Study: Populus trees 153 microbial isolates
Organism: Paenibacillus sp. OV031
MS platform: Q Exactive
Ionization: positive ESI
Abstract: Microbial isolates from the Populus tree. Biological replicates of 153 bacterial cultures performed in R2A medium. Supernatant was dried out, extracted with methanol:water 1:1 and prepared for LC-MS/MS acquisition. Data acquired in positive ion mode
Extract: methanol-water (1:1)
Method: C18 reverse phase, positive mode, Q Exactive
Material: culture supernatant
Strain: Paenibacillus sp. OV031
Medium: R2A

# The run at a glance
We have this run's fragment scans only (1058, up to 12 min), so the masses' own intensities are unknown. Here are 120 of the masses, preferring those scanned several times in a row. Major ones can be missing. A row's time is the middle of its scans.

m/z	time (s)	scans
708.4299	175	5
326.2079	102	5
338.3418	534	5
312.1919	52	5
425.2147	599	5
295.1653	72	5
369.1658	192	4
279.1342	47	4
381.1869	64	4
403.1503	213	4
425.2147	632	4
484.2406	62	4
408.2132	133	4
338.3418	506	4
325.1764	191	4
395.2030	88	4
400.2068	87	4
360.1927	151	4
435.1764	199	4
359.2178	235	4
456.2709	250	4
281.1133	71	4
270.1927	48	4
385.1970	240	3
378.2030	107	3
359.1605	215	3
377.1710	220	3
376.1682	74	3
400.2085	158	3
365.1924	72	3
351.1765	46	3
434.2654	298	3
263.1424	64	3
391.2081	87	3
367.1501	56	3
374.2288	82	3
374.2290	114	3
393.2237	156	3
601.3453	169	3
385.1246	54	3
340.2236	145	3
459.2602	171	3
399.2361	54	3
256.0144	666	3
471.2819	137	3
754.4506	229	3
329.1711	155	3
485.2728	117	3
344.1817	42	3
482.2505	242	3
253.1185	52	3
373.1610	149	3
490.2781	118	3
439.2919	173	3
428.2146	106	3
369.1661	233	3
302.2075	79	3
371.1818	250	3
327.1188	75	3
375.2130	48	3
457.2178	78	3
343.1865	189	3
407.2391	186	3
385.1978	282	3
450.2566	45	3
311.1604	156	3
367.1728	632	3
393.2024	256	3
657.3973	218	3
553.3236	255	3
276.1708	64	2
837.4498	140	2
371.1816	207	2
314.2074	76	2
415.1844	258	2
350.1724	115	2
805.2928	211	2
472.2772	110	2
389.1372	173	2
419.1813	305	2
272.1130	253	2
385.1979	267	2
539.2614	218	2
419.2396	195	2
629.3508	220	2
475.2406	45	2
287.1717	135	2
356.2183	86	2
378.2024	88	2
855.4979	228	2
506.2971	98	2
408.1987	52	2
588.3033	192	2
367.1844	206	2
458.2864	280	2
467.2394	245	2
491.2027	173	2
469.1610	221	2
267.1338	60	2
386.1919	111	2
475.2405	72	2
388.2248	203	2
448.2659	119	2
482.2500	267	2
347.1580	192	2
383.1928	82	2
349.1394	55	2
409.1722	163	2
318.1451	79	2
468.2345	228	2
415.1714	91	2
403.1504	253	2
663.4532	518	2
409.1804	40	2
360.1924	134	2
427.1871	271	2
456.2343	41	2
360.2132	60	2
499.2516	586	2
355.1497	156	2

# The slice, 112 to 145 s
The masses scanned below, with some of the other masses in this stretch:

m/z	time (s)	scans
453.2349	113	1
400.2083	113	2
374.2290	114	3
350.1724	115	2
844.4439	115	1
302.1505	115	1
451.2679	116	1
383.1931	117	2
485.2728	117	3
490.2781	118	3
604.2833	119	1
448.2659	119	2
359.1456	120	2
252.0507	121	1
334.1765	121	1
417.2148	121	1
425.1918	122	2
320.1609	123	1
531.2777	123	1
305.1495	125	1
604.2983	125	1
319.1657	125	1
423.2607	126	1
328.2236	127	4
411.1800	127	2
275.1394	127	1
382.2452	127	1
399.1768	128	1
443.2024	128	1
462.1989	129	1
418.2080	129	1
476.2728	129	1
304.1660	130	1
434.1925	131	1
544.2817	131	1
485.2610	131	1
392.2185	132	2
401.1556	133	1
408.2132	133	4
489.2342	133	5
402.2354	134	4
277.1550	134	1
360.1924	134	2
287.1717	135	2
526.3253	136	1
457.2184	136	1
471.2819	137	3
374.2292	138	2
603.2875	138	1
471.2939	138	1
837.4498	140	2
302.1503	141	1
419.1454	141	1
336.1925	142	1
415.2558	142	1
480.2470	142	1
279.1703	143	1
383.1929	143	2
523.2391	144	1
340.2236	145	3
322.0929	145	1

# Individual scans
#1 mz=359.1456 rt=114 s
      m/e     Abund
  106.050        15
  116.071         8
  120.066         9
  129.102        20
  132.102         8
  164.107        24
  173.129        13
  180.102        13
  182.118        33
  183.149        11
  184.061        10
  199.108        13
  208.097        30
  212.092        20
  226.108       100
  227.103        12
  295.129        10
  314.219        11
Best ion formula, uncertain: C15H23N2O8+. A better scan would help confirm this. (p = 0.55)

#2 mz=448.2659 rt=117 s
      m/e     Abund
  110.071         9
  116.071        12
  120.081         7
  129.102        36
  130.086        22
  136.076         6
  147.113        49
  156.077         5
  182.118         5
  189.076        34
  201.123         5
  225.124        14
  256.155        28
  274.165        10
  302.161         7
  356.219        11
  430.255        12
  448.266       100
Best ion formula, uncertain: C20H38N3O8+. (p = 0.62)

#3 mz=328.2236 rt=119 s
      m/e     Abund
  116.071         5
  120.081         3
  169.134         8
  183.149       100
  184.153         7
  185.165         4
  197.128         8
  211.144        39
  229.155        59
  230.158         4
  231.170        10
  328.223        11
C16H30N3O4+; most likely C16H29N3O4 as [M+H]+. No structure assigned. (p = 0.97). Likely class: Carboxylic acids and derivatives.
Structure candidates for C16H29N3O4 [M+H]+, most likely first: Diprotin B, CC(C)CC(NC(=O)C1CCCN1C(=O)C(N)C(C)C)C(=O)O (0.19); CCC(C)C(NC(=O)C1CCCN1C(=O)C(N)C(C)C)C(=O)O (0.09); other (0.72)

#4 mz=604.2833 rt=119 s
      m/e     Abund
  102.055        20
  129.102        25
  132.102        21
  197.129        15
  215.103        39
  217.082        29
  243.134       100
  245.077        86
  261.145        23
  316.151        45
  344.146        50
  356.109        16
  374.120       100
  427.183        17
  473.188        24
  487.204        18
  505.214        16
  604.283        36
C25H42N5O12+; most likely C25H41N5O12 as [M+H]+. No structure assigned. (p = 1.00) Likely class: Carboxylic acids and derivatives.

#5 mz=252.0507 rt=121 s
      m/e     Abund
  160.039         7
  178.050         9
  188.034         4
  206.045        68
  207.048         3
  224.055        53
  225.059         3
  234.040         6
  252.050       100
C11H10NO6+; most likely C11H9NO6 as [M+H]+. No structure assigned. (p = 0.94).
Structure candidates for C11H9NO6 [M+H]+, most likely first: O=C(O)c1cc(C(=O)O)c2c(n1)C(O)C(O)C=C2 (in silico) (0.13); other (0.87)

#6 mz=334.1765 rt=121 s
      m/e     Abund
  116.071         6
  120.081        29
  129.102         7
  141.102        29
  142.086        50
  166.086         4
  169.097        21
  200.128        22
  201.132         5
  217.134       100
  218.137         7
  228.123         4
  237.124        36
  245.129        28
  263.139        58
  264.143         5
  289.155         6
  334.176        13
C17H24N3O4+; most likely C17H23N3O4 as [M+H]+. No structure assigned. (p = 0.96)

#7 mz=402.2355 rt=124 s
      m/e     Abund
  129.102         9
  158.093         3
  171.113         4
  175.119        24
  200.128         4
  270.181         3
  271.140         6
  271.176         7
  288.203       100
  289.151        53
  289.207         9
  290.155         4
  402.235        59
Best ion formula, uncertain: C17H32N5O6+. (p = 0.76)

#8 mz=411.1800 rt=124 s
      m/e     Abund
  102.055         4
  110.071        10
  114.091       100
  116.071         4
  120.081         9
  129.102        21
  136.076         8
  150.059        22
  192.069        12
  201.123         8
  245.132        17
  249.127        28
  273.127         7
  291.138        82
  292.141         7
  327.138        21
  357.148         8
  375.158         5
C16H31N2O8S+; most likely C16H30N2O8S as [M+H]+. No structure assigned. (p = 0.71)

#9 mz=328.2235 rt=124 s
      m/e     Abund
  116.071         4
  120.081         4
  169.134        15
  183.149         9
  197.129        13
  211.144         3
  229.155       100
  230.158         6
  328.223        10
[M+H]+ of C16H29N3O4; a weak lead is Diprotin B, CC(C)CC(NC(=O)C1CCCN1C(=O)C(N)C(C)C)C(=O)O or something close to it. (p = 0.53). Likely class: Carboxylic acids and derivatives.
Structure candidates for C16H29N3O4 [M+H]+, most likely first: Diprotin B, CC(C)CC(NC(=O)C1CCCN1C(=O)C(N)C(C)C)C(=O)O (0.40); CCC(C)C(NC(=O)C1CCCN1C(=O)C(N)C(C)C)C(=O)O (0.31); other (0.29)

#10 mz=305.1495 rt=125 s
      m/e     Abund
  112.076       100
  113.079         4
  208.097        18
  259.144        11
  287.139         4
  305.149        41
C16H21N2O4+; most likely C16H20N2O4 as [M+H]+. No structure assigned. (p = 0.97). Likely class: Carboxylic acids and derivatives.
Structure candidates for C16H20N2O4 [M+H]+, most likely first: CC(=O)N1CCCC1C(=O)NC(Cc1ccccc1)C(=O)O (0.23); CC(=O)NC(Cc1ccccc1)C(=O)N1CCCC1C(=O)O (0.04); other (0.73)

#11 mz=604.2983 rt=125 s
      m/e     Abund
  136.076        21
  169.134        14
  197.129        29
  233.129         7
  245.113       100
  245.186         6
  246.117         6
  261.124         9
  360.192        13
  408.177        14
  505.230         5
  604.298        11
C29H42N5O9+; most likely C29H41N5O9 as [M+H]+. No structure assigned. (p = 1.00). Likely class: Polypeptides.
Structure candidates for C29H41N5O9 [M+H]+, most likely first: CC(C)C(N)C(=O)N1CCCC1C(=O)NC(Cc1ccc(O)cc1)C(=O)N1CCCC1C(=O)NC(CCC(=O)O)C(=O)O (in silico) (0.22); other (0.78)

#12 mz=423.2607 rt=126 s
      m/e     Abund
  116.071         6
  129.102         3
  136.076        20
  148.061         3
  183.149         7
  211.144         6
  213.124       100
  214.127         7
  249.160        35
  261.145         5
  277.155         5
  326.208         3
C21H35N4O5+; most likely C21H34N4O5 as [M+H]+. No structure assigned. (p = 1.00). Likely class: Polypeptides.
Structure candidates for C21H34N4O5 [M+H]+, most likely first: CCC(C)C(NC(=O)C1CCCN1)C(=O)N1CCCC1C(=O)N1CCCC1C(=O)O (in silico) (0.07); CC(C)CC(NC(=O)C1CCCN1)C(=O)N1CCCC1C(=O)N1CCCC1C(=O)O (in silico) (0.05); other (0.88)

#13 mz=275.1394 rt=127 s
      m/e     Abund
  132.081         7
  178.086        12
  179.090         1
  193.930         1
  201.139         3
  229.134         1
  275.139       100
Composition C15H19N2O3+; not identified further. (p = 0.99)

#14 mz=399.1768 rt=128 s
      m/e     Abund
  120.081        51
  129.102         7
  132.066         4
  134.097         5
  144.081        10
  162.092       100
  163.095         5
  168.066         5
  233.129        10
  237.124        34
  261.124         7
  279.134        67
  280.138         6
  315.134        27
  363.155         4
C18H27N2O8+; most likely C18H26N2O8 as [M+H]+. No structure assigned. (p = 0.93)

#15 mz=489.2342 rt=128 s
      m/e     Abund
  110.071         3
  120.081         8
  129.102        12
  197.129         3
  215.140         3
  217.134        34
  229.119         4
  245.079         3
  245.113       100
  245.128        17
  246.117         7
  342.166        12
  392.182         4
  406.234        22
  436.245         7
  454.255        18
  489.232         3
Best ion formula, uncertain: C24H33N4O7+. (p = 0.70)

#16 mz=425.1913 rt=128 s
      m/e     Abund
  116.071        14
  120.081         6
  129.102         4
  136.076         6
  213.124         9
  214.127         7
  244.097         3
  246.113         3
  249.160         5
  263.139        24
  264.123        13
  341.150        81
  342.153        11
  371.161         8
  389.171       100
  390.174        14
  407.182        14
C20H29N2O8+; most likely C20H28N2O8 as [M+H]+. No structure assigned. (p = 0.98). Likely class: Carboxylic acids and derivatives.
Structure candidates for C20H28N2O8 [M+H]+, most likely first: O=C(CNC(Cc1ccccc1)C(=O)N1CCCC1C(=O)O)C(O)C(O)C(O)CO (in silico) (0.16); O=C(O)C1CCCN1C(=O)C(Cc1ccccc1)NCC1(O)OC(CO)C(O)C1O (in silico) (0.03); other (0.81)

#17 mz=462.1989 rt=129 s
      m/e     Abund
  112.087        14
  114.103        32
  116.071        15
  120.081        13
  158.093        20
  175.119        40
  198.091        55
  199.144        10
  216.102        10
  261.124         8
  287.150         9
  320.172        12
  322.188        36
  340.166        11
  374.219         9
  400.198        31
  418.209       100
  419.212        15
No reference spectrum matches. Tentative formulas, best first: C21H28N5O7+ 0.33. Neutral losses: CO2 to 418.209. Fragments with one fitting formula: 158.093 C6H12N3O2+, 116.071 C5H10NO2+, 114.103 C5H12N3+, 112.087 C5H10N3+.

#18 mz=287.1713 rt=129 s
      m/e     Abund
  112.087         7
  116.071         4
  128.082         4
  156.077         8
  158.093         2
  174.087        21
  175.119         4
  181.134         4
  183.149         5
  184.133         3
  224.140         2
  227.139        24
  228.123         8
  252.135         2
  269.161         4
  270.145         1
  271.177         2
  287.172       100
C12H23N4O4+; most likely C12H22N4O4 as [M+H]+. No structure assigned. (p = 0.99) Likely class: Carboxylic acids and derivatives.

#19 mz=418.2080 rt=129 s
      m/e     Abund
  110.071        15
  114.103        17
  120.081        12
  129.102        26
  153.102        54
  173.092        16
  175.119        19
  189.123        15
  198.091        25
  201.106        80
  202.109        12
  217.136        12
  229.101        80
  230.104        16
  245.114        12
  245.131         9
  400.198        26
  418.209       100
Best ion formula, uncertain: C20H28N5O5+. (p = 0.71)

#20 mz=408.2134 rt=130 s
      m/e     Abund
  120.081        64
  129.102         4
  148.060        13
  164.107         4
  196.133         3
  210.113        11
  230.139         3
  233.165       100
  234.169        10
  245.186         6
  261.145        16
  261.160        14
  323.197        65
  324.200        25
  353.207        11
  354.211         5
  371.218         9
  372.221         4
[M+H]+ of C20H29N3O6; a weak lead is Phe-Leu-Glu, CC(C)CC(NC(=O)C(N)Cc1ccccc1)C(=O)NC(CCC(=O)O)C(=O)O or something close to it. (p = 0.52). Likely class: Polypeptides.
Structure candidates for C20H29N3O6 [M+H]+, most likely first: Phe-Leu-Glu, CC(C)CC(NC(=O)C(N)Cc1ccccc1)C(=O)NC(CCC(=O)O)C(=O)O (0.15); Phe-Ile-Glu, CCC(C)C(NC(=O)C(N)Cc1ccccc1)C(=O)NC(CCC(=O)O)C(=O)O (0.11); Ile-Phe-Glu, CCC(C)C(N)C(=O)NC(Cc1ccccc1)C(=O)NC(CCC(=O)O)C(=O)O (0.03); other (0.71)

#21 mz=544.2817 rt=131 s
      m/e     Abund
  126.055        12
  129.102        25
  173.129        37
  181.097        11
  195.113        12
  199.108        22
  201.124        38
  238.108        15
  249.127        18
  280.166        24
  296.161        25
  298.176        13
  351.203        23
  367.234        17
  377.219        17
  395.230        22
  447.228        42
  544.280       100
C24H42N5O7S+; most likely C24H41N5O7S as [M+H]+. No structure assigned. (p = 0.99). Likely class: Polypeptides.
Structure candidates for C24H41N5O7S [M+H]+, most likely first: CSCCC(NC(=O)C(NC(=O)C(NC(=O)C1CCCN1C(=O)C1CCCN1)C(C)O)C(C)C)C(=O)O (in silico) (0.17); other (0.83)

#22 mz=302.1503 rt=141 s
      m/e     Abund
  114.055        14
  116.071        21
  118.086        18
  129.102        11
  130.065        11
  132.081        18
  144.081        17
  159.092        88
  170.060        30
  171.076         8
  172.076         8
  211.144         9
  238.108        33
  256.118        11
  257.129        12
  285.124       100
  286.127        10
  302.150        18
[M+H]+ of C16H19N3O3; a weak lead is trp-pro, NC(Cc1c[nH]c2ccccc12)C(=O)N1CCCC1C(=O)O or something close to it. (p = 0.68) Likely class: Carboxylic acids and derivatives.

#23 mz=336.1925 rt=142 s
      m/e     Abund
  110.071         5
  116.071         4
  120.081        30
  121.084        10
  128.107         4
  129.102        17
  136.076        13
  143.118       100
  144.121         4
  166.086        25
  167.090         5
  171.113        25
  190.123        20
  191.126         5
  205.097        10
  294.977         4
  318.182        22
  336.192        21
Best ion formula, uncertain: C17H26N3O4+. (p = 0.57) Likely class: Carboxylic acids and derivatives.

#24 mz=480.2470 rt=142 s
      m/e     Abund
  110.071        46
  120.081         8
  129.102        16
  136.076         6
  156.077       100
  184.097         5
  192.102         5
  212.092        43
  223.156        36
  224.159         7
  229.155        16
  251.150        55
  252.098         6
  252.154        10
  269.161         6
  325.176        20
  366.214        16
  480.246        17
Best ion formula, uncertain: C22H34N5O7+. (p = 0.75)

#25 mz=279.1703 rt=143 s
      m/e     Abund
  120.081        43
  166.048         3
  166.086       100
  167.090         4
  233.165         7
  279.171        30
[M+H]+ of C15H22N2O3; a weak lead is H-Leu-Phe-OH, CC(C)CC(N)C(=O)NC(Cc1ccccc1)C(=O)O or something close to it. (p = 0.58) Likely class: Carboxylic acids and derivatives.

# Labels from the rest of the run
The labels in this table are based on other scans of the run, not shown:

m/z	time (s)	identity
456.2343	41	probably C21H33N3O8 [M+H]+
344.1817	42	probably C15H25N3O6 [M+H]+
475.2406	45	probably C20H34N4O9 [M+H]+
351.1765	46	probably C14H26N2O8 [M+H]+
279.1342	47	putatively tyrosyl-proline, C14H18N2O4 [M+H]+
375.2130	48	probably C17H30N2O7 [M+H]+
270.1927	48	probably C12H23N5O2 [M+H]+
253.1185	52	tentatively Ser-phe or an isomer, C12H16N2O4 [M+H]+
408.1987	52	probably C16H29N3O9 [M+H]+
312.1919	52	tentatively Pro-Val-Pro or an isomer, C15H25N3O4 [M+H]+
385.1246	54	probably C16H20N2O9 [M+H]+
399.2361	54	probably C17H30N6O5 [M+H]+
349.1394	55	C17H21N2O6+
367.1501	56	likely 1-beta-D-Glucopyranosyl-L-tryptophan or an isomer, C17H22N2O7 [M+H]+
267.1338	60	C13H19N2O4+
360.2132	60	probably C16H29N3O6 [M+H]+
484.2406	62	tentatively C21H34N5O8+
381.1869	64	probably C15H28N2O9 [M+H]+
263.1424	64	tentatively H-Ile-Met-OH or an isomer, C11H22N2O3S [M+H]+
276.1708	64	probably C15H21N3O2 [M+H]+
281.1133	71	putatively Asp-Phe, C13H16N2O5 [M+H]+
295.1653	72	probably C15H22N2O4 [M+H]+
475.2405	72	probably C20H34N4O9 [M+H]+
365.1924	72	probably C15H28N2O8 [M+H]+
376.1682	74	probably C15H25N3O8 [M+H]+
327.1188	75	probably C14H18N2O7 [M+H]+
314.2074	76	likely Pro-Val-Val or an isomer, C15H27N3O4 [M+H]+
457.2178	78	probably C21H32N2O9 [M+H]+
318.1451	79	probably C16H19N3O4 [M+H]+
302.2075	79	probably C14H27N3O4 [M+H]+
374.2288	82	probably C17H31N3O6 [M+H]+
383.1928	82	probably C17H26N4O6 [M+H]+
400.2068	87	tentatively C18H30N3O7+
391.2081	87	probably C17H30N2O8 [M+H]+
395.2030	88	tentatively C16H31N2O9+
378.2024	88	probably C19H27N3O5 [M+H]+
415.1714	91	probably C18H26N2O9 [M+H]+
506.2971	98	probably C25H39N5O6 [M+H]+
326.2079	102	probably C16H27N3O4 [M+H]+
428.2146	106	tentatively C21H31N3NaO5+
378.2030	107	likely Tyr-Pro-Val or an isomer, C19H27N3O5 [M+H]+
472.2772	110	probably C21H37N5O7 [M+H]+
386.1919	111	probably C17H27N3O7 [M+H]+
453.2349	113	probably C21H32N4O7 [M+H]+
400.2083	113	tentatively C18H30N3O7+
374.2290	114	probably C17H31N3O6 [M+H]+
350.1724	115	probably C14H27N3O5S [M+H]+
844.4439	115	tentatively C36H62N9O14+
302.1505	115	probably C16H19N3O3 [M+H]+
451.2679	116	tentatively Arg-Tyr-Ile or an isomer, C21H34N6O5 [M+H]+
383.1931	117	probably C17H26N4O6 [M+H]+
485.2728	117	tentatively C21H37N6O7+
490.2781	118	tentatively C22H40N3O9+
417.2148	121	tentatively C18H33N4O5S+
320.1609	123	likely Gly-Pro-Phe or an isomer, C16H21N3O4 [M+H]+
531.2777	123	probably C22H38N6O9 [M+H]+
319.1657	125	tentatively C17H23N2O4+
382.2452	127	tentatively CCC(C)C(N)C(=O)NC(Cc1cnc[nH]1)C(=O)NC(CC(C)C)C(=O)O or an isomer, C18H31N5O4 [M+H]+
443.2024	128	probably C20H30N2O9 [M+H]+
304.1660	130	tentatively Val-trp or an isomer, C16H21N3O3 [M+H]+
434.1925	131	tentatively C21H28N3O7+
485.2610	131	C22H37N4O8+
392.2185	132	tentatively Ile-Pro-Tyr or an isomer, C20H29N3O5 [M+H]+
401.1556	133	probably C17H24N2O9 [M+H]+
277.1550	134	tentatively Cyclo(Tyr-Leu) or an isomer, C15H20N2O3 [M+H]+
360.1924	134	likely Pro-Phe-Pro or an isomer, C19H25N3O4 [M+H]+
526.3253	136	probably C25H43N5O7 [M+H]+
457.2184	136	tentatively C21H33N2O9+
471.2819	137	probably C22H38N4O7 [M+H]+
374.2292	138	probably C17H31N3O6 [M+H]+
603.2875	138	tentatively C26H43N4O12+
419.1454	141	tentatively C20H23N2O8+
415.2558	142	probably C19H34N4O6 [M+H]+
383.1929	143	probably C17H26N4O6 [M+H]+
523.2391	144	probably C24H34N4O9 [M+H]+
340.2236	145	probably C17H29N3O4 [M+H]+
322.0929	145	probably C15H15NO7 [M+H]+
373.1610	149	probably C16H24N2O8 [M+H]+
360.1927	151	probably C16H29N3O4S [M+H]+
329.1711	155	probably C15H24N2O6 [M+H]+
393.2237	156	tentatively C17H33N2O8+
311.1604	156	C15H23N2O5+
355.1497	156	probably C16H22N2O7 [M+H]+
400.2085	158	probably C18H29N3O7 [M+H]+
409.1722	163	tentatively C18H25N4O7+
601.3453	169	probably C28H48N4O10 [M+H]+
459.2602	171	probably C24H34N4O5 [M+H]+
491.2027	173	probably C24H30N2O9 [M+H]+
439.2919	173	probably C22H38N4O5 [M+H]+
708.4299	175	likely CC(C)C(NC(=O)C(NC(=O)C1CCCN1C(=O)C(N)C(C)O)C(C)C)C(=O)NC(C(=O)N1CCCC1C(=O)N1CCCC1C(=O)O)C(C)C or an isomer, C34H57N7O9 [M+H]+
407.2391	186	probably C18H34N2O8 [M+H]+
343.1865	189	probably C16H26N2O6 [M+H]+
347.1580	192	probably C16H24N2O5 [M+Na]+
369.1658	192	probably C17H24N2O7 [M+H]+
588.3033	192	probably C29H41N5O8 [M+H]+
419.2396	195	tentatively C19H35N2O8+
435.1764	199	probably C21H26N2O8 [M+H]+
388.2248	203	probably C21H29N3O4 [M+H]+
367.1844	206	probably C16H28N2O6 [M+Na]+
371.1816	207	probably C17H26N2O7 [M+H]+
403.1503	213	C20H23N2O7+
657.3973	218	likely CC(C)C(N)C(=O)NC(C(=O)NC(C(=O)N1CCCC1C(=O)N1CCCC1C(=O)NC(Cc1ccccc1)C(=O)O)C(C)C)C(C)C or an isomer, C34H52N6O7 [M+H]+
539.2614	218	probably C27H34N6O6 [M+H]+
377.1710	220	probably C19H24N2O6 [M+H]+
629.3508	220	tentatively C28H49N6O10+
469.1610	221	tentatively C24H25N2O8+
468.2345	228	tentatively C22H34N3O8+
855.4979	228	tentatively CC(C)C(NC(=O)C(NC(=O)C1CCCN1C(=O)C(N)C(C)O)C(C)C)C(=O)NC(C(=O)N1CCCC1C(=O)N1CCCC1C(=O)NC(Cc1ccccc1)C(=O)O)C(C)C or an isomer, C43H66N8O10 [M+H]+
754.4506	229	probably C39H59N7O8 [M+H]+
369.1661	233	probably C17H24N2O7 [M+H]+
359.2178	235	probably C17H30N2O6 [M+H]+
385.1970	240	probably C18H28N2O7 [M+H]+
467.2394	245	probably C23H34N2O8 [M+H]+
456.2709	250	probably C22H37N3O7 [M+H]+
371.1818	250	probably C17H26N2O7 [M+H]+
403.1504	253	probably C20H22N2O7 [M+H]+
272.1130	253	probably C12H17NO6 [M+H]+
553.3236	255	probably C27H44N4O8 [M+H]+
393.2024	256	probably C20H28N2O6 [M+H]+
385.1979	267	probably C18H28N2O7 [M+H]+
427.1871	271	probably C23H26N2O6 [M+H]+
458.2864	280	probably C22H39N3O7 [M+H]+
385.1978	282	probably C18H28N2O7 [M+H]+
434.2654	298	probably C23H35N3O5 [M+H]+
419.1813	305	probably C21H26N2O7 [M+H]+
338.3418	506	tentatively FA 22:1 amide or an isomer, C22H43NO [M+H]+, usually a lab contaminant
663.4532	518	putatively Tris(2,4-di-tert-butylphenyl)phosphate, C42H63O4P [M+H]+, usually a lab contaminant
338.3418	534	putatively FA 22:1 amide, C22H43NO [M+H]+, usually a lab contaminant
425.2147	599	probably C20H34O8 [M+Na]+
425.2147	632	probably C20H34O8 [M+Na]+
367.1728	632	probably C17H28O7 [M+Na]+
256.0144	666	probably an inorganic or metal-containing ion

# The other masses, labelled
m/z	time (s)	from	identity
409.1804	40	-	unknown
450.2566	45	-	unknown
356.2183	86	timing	probably [M+H-H2O]+ of the molecule that gives 374.2288 (C17H31N3O6)
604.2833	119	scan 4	probably C25H41N5O12 [M+H]+
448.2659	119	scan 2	tentatively C20H38N3O8+
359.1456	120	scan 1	tentatively C15H23N2O8+
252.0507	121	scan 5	probably C11H9NO6 [M+H]+
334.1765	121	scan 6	probably C17H23N3O4 [M+H]+
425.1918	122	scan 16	probably C20H28N2O8 [M+H]+
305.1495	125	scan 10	probably C16H20N2O4 [M+H]+
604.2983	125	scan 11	probably C29H41N5O9 [M+H]+
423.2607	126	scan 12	probably C21H34N4O5 [M+H]+
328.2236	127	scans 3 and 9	tentatively Diprotin B or an isomer, C16H29N3O4 [M+H]+
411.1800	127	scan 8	probably C16H30N2O8S [M+H]+
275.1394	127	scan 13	C15H19N2O3+
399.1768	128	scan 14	probably C18H26N2O8 [M+H]+
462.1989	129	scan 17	unknown
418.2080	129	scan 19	tentatively C20H28N5O5+
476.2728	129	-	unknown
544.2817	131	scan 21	probably C24H41N5O7S [M+H]+
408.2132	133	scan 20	tentatively Phe-Leu-Glu or an isomer, C20H29N3O6 [M+H]+
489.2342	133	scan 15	tentatively C24H33N4O7+
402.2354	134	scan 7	tentatively C17H32N5O6+
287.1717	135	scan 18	probably C12H22N4O4 [M+H]+
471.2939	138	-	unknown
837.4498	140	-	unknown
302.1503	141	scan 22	tentatively trp-pro or an isomer, C16H19N3O3 [M+H]+
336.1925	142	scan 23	tentatively C17H26N3O4+
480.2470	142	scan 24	tentatively C22H34N5O7+
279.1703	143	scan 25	tentatively H-Leu-Phe-OH or an isomer, C15H22N2O3 [M+H]+
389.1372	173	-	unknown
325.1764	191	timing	probably [M+H-H2O]+ of the molecule that gives 343.1865 (C16H26N2O6)
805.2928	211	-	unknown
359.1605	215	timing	probably [M+H-H2O]+ of the molecule that gives 377.1710 (C19H24N2O6)
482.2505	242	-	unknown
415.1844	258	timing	probably [M+Na]+ of the molecule that gives 393.2024 (C20H28N2O6)
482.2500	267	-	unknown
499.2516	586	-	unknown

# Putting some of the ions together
- At 82 s, 2 masses probably come from one molecule, C17H31N3O6: 374.2288 [M+H]+ and 356.2183 [M+H-H2O]+.
- At 189 s, 2 masses probably come from one molecule, C16H26N2O6: 343.1865 [M+H]+ and 325.1764 [M+H-H2O]+.
- At 220 s, 2 masses probably come from one molecule, C19H24N2O6: 377.1710 [M+H]+ and 359.1605 [M+H-H2O]+.
- At 256 s, 2 masses probably come from one molecule, C20H28N2O6: 393.2024 [M+H]+ and 415.1844 [M+Na]+.